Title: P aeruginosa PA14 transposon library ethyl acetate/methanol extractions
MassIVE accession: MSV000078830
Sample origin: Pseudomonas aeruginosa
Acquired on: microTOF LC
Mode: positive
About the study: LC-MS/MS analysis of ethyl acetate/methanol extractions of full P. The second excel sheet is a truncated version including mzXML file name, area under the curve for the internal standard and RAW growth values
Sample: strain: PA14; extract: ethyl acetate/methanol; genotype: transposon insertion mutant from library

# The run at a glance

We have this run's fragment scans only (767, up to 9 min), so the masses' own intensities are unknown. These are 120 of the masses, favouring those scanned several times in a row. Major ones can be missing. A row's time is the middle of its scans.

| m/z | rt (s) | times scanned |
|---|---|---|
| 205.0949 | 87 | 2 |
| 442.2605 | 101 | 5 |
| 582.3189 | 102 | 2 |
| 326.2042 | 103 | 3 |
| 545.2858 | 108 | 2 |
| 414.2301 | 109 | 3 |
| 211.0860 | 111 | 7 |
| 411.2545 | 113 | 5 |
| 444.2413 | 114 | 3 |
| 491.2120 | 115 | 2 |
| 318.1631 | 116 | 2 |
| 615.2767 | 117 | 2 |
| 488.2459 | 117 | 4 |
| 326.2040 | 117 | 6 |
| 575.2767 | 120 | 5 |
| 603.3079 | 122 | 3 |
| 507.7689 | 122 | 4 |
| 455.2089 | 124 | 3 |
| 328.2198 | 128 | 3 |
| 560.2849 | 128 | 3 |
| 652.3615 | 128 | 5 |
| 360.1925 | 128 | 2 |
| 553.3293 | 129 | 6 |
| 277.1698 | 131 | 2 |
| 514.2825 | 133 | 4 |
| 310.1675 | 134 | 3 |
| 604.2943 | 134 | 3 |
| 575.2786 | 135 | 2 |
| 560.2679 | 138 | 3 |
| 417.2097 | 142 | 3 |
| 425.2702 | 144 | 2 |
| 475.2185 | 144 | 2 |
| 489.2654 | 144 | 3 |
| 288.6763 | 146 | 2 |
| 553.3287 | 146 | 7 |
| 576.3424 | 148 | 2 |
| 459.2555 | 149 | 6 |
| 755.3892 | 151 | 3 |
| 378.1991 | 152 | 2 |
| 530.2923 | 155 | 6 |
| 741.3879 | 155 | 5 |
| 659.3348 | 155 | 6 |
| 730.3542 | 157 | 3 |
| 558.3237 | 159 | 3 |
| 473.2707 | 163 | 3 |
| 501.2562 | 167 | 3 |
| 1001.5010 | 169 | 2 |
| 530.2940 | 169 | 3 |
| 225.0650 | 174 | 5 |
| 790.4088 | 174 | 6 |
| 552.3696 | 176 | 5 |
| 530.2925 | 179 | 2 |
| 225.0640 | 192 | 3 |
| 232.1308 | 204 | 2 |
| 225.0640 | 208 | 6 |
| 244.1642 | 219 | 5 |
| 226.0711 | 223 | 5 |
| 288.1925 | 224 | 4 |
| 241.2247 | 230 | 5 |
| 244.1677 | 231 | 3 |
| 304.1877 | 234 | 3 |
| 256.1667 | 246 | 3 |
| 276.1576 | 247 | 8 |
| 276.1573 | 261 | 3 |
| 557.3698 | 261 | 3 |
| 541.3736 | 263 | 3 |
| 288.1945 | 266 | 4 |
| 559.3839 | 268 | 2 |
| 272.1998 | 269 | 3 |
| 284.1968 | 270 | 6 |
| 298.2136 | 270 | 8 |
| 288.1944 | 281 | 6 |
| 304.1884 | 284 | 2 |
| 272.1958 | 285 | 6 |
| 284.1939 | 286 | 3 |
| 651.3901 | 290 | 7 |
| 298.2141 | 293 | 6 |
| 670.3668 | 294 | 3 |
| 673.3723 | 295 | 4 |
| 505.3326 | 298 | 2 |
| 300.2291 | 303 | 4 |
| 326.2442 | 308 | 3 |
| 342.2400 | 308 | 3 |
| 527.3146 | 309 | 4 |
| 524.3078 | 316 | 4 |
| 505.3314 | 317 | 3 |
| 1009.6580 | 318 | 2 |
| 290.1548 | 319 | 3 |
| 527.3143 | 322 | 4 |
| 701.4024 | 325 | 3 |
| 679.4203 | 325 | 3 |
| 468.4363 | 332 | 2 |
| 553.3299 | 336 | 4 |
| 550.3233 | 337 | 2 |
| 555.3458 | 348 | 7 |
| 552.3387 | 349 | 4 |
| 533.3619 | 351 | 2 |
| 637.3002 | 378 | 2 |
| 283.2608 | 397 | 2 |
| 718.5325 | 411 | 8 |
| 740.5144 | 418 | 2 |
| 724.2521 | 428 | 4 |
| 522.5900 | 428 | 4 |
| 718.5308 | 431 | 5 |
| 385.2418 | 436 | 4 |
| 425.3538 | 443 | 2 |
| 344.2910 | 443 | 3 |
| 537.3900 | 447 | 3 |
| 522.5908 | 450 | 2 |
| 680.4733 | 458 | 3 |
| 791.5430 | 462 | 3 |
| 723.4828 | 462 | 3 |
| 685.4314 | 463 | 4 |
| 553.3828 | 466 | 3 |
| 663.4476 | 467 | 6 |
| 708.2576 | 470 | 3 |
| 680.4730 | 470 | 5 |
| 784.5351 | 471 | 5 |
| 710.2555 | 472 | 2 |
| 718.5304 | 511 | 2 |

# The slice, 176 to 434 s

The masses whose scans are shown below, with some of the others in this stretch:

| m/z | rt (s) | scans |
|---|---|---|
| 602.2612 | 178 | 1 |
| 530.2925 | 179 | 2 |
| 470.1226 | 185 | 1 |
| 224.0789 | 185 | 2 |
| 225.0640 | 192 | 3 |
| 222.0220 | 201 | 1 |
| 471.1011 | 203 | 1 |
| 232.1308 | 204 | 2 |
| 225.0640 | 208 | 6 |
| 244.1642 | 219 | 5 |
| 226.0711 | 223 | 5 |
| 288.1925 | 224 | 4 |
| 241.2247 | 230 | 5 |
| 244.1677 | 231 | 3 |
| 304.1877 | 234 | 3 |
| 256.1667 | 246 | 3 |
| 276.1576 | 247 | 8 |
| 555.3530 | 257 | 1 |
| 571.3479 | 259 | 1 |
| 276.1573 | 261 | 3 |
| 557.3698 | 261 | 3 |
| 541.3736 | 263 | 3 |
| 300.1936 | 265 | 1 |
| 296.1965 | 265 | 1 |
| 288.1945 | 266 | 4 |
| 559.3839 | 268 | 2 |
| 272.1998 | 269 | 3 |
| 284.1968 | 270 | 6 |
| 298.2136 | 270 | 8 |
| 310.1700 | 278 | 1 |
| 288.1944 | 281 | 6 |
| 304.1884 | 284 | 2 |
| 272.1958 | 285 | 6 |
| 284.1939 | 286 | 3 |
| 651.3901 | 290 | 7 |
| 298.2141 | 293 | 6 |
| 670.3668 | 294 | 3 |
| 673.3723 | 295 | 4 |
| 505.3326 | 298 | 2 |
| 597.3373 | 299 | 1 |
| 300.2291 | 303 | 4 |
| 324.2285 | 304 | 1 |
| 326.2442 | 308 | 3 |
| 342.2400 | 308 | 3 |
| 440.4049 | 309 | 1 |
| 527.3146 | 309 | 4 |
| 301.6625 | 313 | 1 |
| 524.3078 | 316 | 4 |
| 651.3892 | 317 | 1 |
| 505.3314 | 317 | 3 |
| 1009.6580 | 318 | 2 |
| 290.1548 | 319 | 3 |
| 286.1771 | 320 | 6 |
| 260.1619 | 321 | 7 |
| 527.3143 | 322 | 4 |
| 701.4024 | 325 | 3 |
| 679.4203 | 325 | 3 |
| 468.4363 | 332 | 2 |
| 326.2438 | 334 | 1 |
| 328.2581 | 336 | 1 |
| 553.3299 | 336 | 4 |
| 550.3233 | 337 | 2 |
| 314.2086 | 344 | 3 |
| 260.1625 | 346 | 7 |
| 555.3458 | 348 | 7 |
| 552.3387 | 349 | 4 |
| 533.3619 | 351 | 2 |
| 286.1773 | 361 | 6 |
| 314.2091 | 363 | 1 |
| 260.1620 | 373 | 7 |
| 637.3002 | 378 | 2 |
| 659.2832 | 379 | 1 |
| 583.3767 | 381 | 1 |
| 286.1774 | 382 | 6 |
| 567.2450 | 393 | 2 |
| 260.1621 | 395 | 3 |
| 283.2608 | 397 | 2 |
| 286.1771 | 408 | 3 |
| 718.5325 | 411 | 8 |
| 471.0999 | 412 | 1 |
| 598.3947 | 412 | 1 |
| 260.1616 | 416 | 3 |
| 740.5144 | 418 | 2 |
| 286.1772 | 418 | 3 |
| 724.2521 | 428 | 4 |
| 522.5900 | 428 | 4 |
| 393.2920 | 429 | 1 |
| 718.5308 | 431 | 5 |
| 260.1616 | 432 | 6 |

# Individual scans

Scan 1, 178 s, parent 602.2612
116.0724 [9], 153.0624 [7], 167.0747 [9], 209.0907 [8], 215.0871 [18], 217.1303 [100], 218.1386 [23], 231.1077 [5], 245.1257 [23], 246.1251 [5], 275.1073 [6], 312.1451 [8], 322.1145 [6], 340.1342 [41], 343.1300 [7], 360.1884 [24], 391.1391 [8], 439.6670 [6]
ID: Likely formula C29H39N5O7S ([M+H]+, ion C29H40N5O7S+). This scan alone may not settle the call.
Candidates for C29H39N5O7S [M+H]+, with the chance of each: CSCCC(NC(=O)C1CCC(=O)N1)C(=O)N1CCCC1C(=O)NC(Cc1ccccc1)C(=O)N1CCCC1C(=O)O (in silico) 0.14; something else 0.86

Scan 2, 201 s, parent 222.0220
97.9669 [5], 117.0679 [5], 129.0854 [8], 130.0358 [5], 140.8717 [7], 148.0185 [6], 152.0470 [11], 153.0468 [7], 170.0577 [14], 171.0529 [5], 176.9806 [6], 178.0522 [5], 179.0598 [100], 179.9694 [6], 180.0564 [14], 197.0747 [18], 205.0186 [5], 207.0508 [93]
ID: Reads as calcium adduct ion (CaC6H14O4S+).

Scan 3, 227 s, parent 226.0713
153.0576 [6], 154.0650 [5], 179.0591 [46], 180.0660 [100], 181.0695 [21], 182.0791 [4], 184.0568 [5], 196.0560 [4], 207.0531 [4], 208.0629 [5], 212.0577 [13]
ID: Mass differences fit CH2O2 to 180.0660. [M+H]+ of C13H8N2O2, probably phenazine-1-carboxylic acid, O=C(O)c1cccc2nc3ccccc3nc12. The selected precursor is its M+1 isotope peak.

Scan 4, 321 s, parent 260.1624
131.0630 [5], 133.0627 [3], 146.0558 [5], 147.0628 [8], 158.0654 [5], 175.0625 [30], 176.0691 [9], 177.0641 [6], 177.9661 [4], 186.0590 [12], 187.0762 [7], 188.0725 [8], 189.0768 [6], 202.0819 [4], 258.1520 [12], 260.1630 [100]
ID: Assigned product ions: 188.0725 C11H10NO2+, 187.0762 C12H11O2+, 176.0691 C10H10NO2+. Likely formula C16H21NO2 ([M+H]+, ion C16H22NO2+).

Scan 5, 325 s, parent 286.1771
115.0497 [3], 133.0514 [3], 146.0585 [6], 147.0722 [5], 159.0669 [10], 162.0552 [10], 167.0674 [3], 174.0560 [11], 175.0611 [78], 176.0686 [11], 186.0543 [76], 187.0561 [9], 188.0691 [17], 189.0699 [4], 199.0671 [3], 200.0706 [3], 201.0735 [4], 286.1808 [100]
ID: Assigned ions: 188.0691 C11H10NO2+, 186.0543 C11H8NO2+, 176.0686 C10H10NO2+, 174.0560 C10H8NO2+, 162.0552 C9H8NO2+, 146.0585 C9H8NO+. Likely formula C18H23NO2 ([M+H]+, ion C18H24NO2+).
Candidates for C18H23NO2 [M+H]+, with the chance of each: 1-hydroxy-2-(non-1-en-1-yl)quinolin-4-one, CCCCCCCC=Cc1cc(=O)c2ccccc2n1O 0.19; 1-hydroxy-2-[(E)-non-2-enyl]quinolin-4-one, CCCCCCC=CCc1cc(=O)c2ccccc2n1O 0.04; something else 0.77

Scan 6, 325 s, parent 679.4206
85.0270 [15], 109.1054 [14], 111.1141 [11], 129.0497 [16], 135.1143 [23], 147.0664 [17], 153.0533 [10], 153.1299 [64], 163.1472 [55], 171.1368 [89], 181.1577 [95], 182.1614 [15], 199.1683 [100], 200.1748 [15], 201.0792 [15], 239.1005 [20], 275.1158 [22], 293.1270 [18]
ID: Assigned product ions: 199.1683 C12H23O2+, 181.1577 C12H21O+. [M+H]+ of C34H62O13; a weak lead is CCCCCCCCCC(CC(=O)OC(CCCCCCC)CC(=O)O)OC1OC(C)C(O)C(O)C1OC1OC(C)C(O)C(O)C1O or something close to it.
Candidates for C34H62O13 [M+H]+, with the chance of each: CCCCCCCCCC(CC(=O)OC(CCCCCCC)CC(=O)O)OC1OC(C)C(O)C(O)C1OC1OC(C)C(O)C(O)C1O 0.17; CCCCCCCCCC(CC(=O)O)OC(=O)CC(CCCCCCC)OC1OC(C)C(O)C(O)C1OC1OC(C)C(O)C(O)C1O 0.14; something else 0.69

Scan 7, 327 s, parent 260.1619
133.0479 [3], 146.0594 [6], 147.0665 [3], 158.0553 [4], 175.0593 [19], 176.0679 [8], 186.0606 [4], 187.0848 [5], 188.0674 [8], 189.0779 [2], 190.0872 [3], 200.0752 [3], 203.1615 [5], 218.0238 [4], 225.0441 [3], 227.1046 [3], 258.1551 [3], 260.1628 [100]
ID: Fragments: 190.0872 C11H12NO2+, 146.0594 C9H8NO+. Best ion formula, uncertain: C16H22NO2+.

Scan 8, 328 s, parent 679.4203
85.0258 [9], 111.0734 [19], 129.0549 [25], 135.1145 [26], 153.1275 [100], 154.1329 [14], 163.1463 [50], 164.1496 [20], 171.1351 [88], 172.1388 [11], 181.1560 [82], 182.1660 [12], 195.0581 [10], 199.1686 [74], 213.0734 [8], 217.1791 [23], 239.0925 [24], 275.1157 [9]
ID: Assigned product ions: 239.0925 C12H15O5+, 217.1791 C12H25O3+, 199.1686 C12H23O2+, 163.1463 C12H19+, 153.1275 C10H17O+, 129.0549 C6H9O3+. [M+H]+ of C34H62O13; a weak lead is CCCCCCCCCC(CC(=O)O)OC(=O)CC(CCCCCCC)OC1OC(C)C(O)C(O)C1OC1OC(C)C(O)C(O)C1O or something close to it. Class: Fatty Acyls.
Candidates for C34H62O13 [M+H]+, with the chance of each: CCCCCCCCCC(CC(=O)O)OC(=O)CC(CCCCCCC)OC1OC(C)C(O)C(O)C1OC1OC(C)C(O)C(O)C1O 0.16; CCCCCCCCCC(CC(=O)OC(CCCCCCC)CC(=O)O)OC1OC(C)C(O)C(O)C1OC1OC(C)C(O)C(O)C1O 0.14; CCCCCCCCCC(CC(=O)O)OC(=O)CC(CCCCCCC)OC1OC(C)C(O)C(OC2OC(C)C(O)C(O)C2O)C1O 0.04; something else 0.66

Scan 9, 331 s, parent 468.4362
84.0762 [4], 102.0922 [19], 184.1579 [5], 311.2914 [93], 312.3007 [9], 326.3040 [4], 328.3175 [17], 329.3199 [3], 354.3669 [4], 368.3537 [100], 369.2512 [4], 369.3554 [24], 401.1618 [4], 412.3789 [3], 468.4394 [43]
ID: [M+H]+ of C29H57NO3; a weak lead is CCCCCCCCCCCCCCCCCC(=O)OCCN1C(C)(C)CC(O)CC1(C)C or something close to it.

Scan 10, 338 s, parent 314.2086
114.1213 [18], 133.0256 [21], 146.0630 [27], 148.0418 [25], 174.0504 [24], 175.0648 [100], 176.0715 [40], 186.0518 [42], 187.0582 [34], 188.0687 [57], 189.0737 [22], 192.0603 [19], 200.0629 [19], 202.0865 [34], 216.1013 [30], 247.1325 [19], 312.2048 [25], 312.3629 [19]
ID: Peaks explained: 216.1013 C13H14NO2+, 202.0865 C12H12NO2+, 188.0687 C11H10NO2+, 176.0715 C10H10NO2+. Best ion formula, uncertain: C20H28NO2+.

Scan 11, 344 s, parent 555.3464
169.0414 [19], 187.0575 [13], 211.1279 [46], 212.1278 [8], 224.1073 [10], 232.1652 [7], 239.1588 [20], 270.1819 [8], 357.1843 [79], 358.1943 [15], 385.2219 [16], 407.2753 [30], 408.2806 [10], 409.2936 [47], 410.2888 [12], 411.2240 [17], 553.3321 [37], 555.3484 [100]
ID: Fragment formulas: 407.2753 C22H40NaO5+, 357.1843 C16H30NaO7+, 211.1279 C10H20NaO3+, 187.0575 C6H12NaO5+. [M+Na]+ of C28H52O9; a weak lead is CCCCCCCCCC(CC(=O)O)OC(=O)CC(CCCCCCC)OC1OC(C)C(O)C(O)C1O or something close to it.
Candidates for C28H52O9 [M+Na]+, with the chance of each: CCCCCCCCCC(CC(=O)O)OC(=O)CC(CCCCCCC)OC1OC(C)C(O)C(O)C1O 0.44; CCCCCCCCCC(CC(=O)OC(CCCCCCC)CC(=O)O)OC1OC(C)C(O)C(O)C1O 0.11; something else 0.45

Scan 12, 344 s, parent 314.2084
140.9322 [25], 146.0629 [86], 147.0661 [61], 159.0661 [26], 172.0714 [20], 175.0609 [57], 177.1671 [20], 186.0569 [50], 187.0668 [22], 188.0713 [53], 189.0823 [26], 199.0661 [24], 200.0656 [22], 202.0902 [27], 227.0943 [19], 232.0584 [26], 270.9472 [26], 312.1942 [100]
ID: Fragments: 188.0713 C11H10NO2+, 186.0569 C11H8NO2+. Best ion formula, uncertain: C20H28NO2+.

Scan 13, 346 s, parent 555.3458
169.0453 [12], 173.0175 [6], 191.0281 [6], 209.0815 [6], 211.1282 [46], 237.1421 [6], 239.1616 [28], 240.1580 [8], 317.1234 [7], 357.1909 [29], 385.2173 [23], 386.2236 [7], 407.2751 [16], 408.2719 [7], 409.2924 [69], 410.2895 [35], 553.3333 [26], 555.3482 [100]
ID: Best ion formula, uncertain: C28H50NaO9+. The selected precursor is its M+2 isotope peak.

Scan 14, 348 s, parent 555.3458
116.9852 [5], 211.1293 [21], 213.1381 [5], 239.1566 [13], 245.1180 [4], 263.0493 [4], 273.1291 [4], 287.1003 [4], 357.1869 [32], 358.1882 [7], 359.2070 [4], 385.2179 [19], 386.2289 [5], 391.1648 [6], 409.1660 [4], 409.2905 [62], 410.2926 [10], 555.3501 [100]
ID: Mass differences fit C6H10O4 to 409.2905. Peaks explained: 245.1180 C15H17O3+, 211.1293 C10H20NaO3+. [M+Na]+ of C28H52O9; a weak lead is CCCCCCCCCC(CC(=O)O)OC(=O)CC(CCCCCCC)OC1OC(C)C(O)C(O)C1O or something close to it. Class: Fatty Acyls.
Candidates for C28H52O9 [M+Na]+, with the chance of each: CCCCCCCCCC(CC(=O)O)OC(=O)CC(CCCCCCC)OC1OC(C)C(O)C(O)C1O 0.33; CCCCCCCCCC(CC(=O)OC(CCCCCCC)CC(=O)O)OC1OC(C)C(O)C(O)C1O 0.13; something else 0.54

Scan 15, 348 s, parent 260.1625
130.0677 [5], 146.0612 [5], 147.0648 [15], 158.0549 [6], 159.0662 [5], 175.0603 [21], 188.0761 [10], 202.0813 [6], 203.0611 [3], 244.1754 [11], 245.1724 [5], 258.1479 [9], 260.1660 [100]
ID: Best ion formula, uncertain: C16H22NO2+.

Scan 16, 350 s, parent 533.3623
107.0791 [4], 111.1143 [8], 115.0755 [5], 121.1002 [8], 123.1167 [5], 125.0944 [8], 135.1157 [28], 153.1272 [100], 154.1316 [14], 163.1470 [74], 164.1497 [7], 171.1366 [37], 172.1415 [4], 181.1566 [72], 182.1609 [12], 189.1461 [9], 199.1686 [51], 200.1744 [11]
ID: Comes out with scan 11, and together they fit one molecule, C28H52O9, as [M+Na]+ there and [M+H]+ here. Going by this scan only: Peaks explained: 199.1686 C12H23O2+, 181.1566 C12H21O+, 163.1470 C12H19+, 153.1272 C10H17O+. [M+H]+ of C28H52O9; a weak lead is CCCCCCCCCC(CC(=O)OC(CCCCCCC)CC(=O)O)OC1OC(C)C(O)C(O)C1O or something close to it.
Candidates for C28H52O9 [M+H]+, with the chance of each: CCCCCCCCCC(CC(=O)OC(CCCCCCC)CC(=O)O)OC1OC(C)C(O)C(O)C1O 0.26; CCCCCCCCCC(CC(=O)O)OC(=O)CC(CCCCCCC)OC1OC(C)C(O)C(O)C1O 0.18; something else 0.56

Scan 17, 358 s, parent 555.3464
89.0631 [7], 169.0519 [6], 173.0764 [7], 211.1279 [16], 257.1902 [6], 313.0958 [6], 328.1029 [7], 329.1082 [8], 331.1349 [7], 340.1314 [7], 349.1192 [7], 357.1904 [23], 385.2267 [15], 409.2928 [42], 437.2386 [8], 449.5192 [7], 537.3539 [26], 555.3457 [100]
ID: Best ion formula, uncertain: C28H52NaO9+. This scan alone may not settle the call.

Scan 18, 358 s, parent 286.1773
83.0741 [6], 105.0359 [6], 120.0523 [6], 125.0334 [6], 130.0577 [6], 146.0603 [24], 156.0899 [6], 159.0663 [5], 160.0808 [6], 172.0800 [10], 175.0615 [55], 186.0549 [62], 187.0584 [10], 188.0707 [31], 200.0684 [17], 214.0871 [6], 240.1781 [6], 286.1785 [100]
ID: Fragment formulas: 188.0707 C11H10NO2+, 186.0549 C11H8NO2+, 146.0603 C9H8NO+. Best ion formula, uncertain: C18H24NO2+.
Candidates for C18H23NO2 [M+H]+, with the chance of each: 1-hydroxy-2-(non-1-en-1-yl)quinolin-4-one, CCCCCCCC=Cc1cc(=O)c2ccccc2n1O 0.38; something else 0.62

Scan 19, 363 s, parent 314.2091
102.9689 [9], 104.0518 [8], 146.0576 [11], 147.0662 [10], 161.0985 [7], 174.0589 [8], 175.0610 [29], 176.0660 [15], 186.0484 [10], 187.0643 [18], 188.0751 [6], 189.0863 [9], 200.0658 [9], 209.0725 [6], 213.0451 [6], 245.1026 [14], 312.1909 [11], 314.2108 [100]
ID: Best ion formula, uncertain: C20H28NO2+. This scan alone may not settle the call.

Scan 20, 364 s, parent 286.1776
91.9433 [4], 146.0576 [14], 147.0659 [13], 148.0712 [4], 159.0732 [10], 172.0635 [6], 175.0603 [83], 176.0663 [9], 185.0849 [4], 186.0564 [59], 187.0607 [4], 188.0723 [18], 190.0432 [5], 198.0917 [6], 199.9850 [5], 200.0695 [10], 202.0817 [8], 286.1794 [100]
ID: Assigned ions: 188.0723 C11H10NO2+, 186.0564 C11H8NO2+. Likely formula C18H23NO2 ([M+H]+, ion C18H24NO2+).

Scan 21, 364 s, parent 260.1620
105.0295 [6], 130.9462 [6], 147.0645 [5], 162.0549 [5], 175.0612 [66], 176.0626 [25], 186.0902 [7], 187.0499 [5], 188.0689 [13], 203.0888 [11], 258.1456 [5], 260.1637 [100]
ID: Likely formula C16H21NO2 ([M+H]+, ion C16H22NO2+).
Candidates for C16H21NO2 [M+H]+, with the chance of each: 2-heptyl-3-hydroxy-4(1H)-Quinolone, CCCCCCCc1nc2ccccc2c(O)c1O 0.18; something else 0.82

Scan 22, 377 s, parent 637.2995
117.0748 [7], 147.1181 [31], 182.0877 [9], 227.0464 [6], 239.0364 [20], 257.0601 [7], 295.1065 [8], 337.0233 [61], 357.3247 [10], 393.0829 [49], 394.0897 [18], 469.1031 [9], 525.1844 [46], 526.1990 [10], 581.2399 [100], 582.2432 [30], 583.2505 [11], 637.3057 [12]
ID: Mass differences fit C4H8 to 581.2399. Fragment formulas: 581.2399 C29H43O8P2+, 525.1844 C25H35O8P2+, 393.0829 C15H23O8P2+, 147.1181 C11H15+. Best ion formula, uncertain: C33H51O8P2+.
Candidates for C33H50O8P2 [M+H]+, with the chance of each: CC(C)(C)c1ccc(OP2(=O)OCC3(CO2)COP(=O)(Oc2ccc(C(C)(C)C)cc2C(C)(C)C)OC3)c(C(C)(C)C)c1 0.47; something else 0.53

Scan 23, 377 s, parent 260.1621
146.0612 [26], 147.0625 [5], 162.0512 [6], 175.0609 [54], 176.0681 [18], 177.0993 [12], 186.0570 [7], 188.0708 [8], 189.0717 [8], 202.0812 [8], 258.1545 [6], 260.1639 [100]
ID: Fragment formulas: 188.0708 C11H10NO2+, 146.0612 C9H8NO+. Likely formula C16H21NO2 ([M+H]+, ion C16H22NO2+).
Candidates for C16H21NO2 [M+H]+, with the chance of each: 2-heptyl-3-hydroxy-4(1H)-Quinolone, CCCCCCCc1nc2ccccc2c(O)c1O 0.25; something else 0.75

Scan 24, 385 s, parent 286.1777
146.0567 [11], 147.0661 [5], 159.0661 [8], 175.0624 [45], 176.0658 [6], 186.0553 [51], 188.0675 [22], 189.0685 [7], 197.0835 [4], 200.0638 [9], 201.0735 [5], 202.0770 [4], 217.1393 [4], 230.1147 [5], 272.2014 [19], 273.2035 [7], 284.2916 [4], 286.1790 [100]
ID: Assigned product ions: 230.1147 C14H16NO2+, 186.0553 C11H8NO2+. Best ion formula, uncertain: C18H24NO2+.
Candidates for C18H23NO2 [M+H]+, with the chance of each: 1-hydroxy-2-(non-1-en-1-yl)quinolin-4-one, CCCCCCCC=Cc1cc(=O)c2ccccc2n1O 0.20; 1-hydroxy-2-[(E)-non-2-enyl]quinolin-4-one, CCCCCCC=CCc1cc(=O)c2ccccc2n1O 0.05; something else 0.75

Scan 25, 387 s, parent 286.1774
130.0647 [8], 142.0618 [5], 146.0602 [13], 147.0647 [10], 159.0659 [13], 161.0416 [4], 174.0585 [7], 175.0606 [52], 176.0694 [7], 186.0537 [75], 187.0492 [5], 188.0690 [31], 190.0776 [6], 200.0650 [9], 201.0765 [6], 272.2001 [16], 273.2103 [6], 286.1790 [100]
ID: Assigned product ions: 188.0690 C11H10NO2+, 186.0537 C11H8NO2+, 146.0602 C9H8NO+. Best ion formula, uncertain: C18H24NO2+.
Candidates for C18H23NO2 [M+H]+, with the chance of each: 1-hydroxy-2-(non-1-en-1-yl)quinolin-4-one, CCCCCCCC=Cc1cc(=O)c2ccccc2n1O 0.19; something else 0.81

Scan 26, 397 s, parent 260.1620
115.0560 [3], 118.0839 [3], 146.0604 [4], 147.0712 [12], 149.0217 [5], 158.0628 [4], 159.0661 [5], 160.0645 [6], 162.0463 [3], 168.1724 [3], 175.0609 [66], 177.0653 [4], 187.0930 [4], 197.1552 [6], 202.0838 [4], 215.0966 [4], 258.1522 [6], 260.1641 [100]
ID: Peaks explained: 202.0838 C12H12NO2+, 146.0604 C9H8NO+, 115.0560 C9H7+. Tentatively 2-heptyl-3-hydroxy-4(1H)-Quinolone, CCCCCCCc1nc2ccccc2c(O)c1O (C16H21NO2, [M+H]+).
Candidates for C16H21NO2 [M+H]+, with the chance of each: 2-heptyl-3-hydroxy-4(1H)-Quinolone, CCCCCCCc1nc2ccccc2c(O)c1O 0.52; something else 0.48

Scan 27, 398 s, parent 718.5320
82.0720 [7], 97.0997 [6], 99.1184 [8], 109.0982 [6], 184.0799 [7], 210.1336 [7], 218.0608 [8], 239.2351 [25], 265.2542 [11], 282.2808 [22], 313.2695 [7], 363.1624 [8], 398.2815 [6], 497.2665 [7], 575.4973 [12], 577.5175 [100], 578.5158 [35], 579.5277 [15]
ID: Fragment formulas: 578.5158 C36H68NO4+, 239.2351 C16H31O+. Likely formula C39H76NO8P ([M+H]+, ion C39H77NO8P+).

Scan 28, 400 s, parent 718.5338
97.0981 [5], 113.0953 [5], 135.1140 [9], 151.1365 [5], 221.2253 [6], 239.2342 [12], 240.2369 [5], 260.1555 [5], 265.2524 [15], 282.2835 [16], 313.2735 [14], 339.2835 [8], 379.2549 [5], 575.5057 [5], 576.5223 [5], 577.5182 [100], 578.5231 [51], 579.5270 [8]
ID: Fragment formulas: 578.5231 C33H73NO4P+, 577.5182 C37H69O4+, 313.2735 C19H37O3+, 265.2524 C18H33O+, 239.2342 C16H31O+, 221.2253 C16H29+. Likely formula C39H76NO8P ([M+H]+, ion C39H77NO8P+).

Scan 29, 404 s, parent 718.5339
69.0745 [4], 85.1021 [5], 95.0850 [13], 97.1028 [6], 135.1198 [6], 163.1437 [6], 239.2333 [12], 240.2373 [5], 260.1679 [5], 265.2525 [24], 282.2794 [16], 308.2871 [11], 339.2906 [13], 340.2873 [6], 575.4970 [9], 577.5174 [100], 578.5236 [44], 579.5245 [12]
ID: Mass differences fit C2H8NO4P to 577.5174. Likely formula C39H76NO8P ([M+H]+, ion C39H77NO8P+). Class: Glycerophospholipids. This scan alone may not settle the call.

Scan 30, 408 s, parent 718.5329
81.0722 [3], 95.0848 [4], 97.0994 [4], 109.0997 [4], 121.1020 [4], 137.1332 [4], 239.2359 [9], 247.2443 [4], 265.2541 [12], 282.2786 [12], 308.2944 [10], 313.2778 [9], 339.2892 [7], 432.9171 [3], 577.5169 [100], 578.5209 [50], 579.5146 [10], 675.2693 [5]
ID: Mass differences fit C2H8NO4P to 577.5169. Likely formula C39H76NO8P ([M+H]+, ion C39H77NO8P+). This scan alone may not settle the call.

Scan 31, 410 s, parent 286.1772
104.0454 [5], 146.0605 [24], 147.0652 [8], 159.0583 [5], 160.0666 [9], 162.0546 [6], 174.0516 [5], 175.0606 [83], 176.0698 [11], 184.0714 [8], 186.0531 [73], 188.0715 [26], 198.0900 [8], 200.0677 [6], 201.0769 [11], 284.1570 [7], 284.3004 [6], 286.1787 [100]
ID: Peaks explained: 188.0715 C11H10NO2+, 186.0531 C11H8NO2+, 176.0698 C10H10NO2+, 146.0605 C9H8NO+. Likely formula C18H23NO2 ([M+H]+, ion C18H24NO2+).

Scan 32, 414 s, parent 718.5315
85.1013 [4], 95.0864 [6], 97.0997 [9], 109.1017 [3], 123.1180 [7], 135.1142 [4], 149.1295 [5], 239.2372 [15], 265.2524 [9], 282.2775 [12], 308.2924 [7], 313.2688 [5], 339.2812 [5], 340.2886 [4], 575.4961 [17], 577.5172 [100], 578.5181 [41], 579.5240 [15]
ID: Fragments: 308.2924 C20H38NO+, 282.2775 C18H36NO+, 265.2524 C18H33O+, 239.2372 C16H31O+, 123.1180 C9H15+, 97.0997 C7H13+. Likely formula C39H76NO8P ([M+H]+, ion C39H77NO8P+).

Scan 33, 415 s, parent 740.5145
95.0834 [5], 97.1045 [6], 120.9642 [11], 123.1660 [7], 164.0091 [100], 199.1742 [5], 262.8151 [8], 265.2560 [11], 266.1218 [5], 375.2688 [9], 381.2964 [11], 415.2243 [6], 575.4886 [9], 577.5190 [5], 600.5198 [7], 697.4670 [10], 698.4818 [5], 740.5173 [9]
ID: Likely formula C39H76NO8P ([M+Na]+, ion C39H76NNaO8P+).

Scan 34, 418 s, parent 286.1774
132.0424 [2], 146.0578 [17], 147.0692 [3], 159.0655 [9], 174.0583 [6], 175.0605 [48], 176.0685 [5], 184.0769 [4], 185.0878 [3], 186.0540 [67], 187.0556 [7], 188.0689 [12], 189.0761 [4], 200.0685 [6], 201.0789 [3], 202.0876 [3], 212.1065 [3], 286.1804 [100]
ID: Fragments: 188.0689 C11H10NO2+, 186.0540 C11H8NO2+. Likely formula C18H23NO2 ([M+H]+, ion C18H24NO2+).

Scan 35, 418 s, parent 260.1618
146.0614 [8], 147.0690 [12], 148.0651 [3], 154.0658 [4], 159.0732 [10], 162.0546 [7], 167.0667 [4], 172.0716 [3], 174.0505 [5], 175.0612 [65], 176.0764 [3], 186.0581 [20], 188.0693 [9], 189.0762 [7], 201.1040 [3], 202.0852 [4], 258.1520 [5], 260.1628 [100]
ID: Assigned ions: 188.0693 C11H10NO2+, 162.0546 C9H8NO2+, 146.0614 C9H8NO+. Likely formula C16H21NO2 ([M+H]+, ion C16H22NO2+).
Candidates for C16H21NO2 [M+H]+, with the chance of each: 2-heptyl-3-hydroxy-4(1H)-Quinolone, CCCCCCCc1nc2ccccc2c(O)c1O 0.24; something else 0.76

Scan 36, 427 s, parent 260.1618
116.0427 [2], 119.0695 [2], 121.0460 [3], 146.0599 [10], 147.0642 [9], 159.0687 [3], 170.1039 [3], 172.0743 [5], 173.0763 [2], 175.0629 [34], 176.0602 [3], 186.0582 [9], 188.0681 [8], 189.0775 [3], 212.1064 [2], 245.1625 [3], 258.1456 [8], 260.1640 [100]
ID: Fragments: 212.1064 C14H14NO+, 172.0743 C11H10NO+, 146.0599 C9H8NO+. Likely formula C16H21NO2 ([M+H]+, ion C16H22NO2+).
Candidates for C16H21NO2 [M+H]+, with the chance of each: 2-heptyl-3-hydroxy-4(1H)-Quinolone, CCCCCCCc1nc2ccccc2c(O)c1O 0.18; something else 0.82

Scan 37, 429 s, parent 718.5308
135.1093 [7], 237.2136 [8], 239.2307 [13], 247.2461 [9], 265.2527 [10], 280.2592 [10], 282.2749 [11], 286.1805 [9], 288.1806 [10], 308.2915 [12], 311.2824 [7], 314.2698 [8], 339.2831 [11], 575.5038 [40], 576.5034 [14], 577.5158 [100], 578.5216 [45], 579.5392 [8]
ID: Best ion formula, uncertain: C39H75NO8P+. The selected precursor is its M+2 isotope peak.

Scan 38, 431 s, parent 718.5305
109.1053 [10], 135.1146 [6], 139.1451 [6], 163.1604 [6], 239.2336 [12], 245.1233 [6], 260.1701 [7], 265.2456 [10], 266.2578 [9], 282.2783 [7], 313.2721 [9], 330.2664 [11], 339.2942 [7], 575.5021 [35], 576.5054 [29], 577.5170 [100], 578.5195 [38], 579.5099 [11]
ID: Peaks explained: 579.5099 C33H72O5P+, 576.5054 C33H71NO4P+, 575.5021 C37H67O4+. Probably PE 34:1, C39H76NO8P, as [M+H]+.

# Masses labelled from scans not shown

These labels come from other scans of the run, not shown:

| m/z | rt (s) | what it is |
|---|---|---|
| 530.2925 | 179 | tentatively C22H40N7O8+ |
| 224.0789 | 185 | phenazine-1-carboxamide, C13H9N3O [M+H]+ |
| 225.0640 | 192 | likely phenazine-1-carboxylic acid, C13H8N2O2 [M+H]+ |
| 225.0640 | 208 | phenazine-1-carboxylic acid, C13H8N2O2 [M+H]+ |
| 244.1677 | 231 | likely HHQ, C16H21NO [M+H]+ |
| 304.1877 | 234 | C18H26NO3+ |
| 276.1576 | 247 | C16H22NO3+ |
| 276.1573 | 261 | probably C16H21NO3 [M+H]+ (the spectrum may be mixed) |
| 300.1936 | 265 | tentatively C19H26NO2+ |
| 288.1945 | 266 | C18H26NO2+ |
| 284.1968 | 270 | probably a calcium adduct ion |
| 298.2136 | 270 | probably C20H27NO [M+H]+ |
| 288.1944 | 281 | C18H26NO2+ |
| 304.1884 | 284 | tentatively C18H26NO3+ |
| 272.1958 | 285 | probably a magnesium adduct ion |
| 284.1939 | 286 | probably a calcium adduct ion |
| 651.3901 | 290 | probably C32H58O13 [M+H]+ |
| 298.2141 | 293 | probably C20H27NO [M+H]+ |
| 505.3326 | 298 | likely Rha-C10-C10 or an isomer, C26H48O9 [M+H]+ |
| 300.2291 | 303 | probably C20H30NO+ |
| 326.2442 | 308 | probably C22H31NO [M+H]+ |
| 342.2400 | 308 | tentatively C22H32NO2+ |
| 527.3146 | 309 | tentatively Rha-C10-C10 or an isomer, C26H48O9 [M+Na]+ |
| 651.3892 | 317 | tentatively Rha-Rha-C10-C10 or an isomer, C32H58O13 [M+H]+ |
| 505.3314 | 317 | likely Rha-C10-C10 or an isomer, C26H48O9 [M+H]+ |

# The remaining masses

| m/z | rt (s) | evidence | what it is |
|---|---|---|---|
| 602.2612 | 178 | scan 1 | probably C29H39N5O7S [M+H]+ |
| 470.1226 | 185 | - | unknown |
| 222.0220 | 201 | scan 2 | probably a calcium adduct ion |
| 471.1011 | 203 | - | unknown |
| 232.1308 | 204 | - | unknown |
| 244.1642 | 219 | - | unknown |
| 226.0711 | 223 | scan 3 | perhaps an isotope peak of C13H9N2O2+ |
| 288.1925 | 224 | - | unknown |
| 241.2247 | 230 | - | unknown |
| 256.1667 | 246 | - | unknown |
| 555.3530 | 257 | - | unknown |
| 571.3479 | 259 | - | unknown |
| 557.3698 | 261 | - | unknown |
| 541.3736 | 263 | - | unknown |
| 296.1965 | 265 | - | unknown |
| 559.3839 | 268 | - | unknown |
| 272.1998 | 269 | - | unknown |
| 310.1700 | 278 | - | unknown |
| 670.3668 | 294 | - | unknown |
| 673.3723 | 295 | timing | probably [M+Na]+ of the molecule that gives 651.3901 (C32H58O13) |
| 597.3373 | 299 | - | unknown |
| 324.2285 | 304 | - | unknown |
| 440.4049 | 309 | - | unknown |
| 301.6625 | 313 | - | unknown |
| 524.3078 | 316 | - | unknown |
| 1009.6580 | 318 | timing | probably [2M+H]+ of the molecule that gives 505.3314 (likely Rha-C10-C10 or an isomer) |
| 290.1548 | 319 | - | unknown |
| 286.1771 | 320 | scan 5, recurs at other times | probably C18H23NO2 [M+H]+ (perhaps background, or a peak's tail) |
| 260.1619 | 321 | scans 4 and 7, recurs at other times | probably C16H21NO2 [M+H]+ (perhaps background, or a peak's tail) |
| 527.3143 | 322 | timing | probably [M+Na]+ of the molecule that gives 505.3314 (likely Rha-C10-C10 or an isomer) |
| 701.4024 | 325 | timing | probably [M+Na]+ of the molecule that gives 679.4203 (C34H62O13) |
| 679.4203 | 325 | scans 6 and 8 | tentatively CCCCCCCCCC(CC(=O)OC(CCCCCCC)CC(=O)O)OC1OC(C)C(O)C(O)C1OC1OC(C)C(O)C(O)C1O or an isomer, C34H62O13 [M+H]+ |
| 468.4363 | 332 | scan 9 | tentatively CCCCCCCCCCCCCCCCCC(=O)OCCN1C(C)(C)CC(O)CC1(C)C or an isomer, C29H57NO3 [M+H]+, usually a lab contaminant |
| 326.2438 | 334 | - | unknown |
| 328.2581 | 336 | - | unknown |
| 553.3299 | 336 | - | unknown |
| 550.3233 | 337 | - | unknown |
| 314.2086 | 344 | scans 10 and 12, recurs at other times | tentatively C20H28NO2+ (perhaps background, or a peak's tail) |
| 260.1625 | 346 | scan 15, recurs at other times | tentatively C16H22NO2+ (perhaps background, or a peak's tail) |
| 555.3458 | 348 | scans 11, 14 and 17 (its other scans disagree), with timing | tentatively CCCCCCCCCC(CC(=O)O)OC(=O)CC(CCCCCCC)OC1OC(C)C(O)C(O)C1O or an isomer, C28H52O9 [M+Na]+, though it may just be [M+Na]+ of the molecule that gives 533.3619 (C28H52O9) |
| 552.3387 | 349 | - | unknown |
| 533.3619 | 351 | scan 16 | tentatively CCCCCCCCCC(CC(=O)OC(CCCCCCC)CC(=O)O)OC1OC(C)C(O)C(O)C1O or an isomer, C28H52O9 [M+H]+ |
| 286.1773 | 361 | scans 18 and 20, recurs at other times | probably C18H23NO2 [M+H]+ (perhaps background, or a peak's tail) |
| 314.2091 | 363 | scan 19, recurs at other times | tentatively C20H28NO2+ (perhaps background, or a peak's tail) |
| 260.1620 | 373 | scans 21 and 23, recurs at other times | probably C16H21NO2 [M+H]+ (perhaps background, or a peak's tail) |
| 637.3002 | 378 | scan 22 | tentatively C33H51O8P2+ |
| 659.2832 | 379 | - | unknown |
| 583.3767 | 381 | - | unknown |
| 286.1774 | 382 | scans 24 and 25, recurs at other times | tentatively C18H24NO2+ (perhaps background, or a peak's tail) |
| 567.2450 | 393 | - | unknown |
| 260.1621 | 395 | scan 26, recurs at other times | tentatively 2-heptyl-3-hydroxy-4(1H)-Quinolone, C16H21NO2 [M+H]+ (perhaps background, or a peak's tail) |
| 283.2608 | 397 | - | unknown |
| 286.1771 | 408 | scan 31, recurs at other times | probably C18H23NO2 [M+H]+ (perhaps background, or a peak's tail) |
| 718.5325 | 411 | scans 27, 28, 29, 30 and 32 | probably C39H76NO8P [M+H]+ |
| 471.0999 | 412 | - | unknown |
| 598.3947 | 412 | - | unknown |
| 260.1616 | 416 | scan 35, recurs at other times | probably C16H21NO2 [M+H]+ (perhaps background, or a peak's tail) |
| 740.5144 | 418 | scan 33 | probably C39H76NO8P [M+Na]+ |
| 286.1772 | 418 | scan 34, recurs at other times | probably C18H23NO2 [M+H]+ (perhaps background, or a peak's tail) |
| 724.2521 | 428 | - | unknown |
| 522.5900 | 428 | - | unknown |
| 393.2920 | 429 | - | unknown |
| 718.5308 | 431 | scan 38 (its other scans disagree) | likely PE 34:1, C39H76NO8P [M+H]+ |
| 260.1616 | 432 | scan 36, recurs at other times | probably C16H21NO2 [M+H]+ (perhaps background, or a peak's tail) |

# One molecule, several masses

- At 290 s, 2 masses probably come from one molecule, C32H58O13: 651.3901 [M+H]+ and 673.3723 [M+Na]+.
- At 317 s, 3 masses probably come from one molecule, likely Rha-C10-C10 or an isomer (C26H48O9): 505.3314 [M+H]+, 527.3143 [M+Na]+ and 1009.6580 [2M+H]+.
- At 325 s, 2 masses probably come from one molecule, tentatively CCCCCCCCCC(CC(=O)OC(CCCCCCC)CC(=O)O)OC1OC(C)C(O)C(O)C1OC1OC(C)C(O)C(O)C1O or an isomer (C34H62O13): 679.4203 [M+H]+ and 701.4024 [M+Na]+.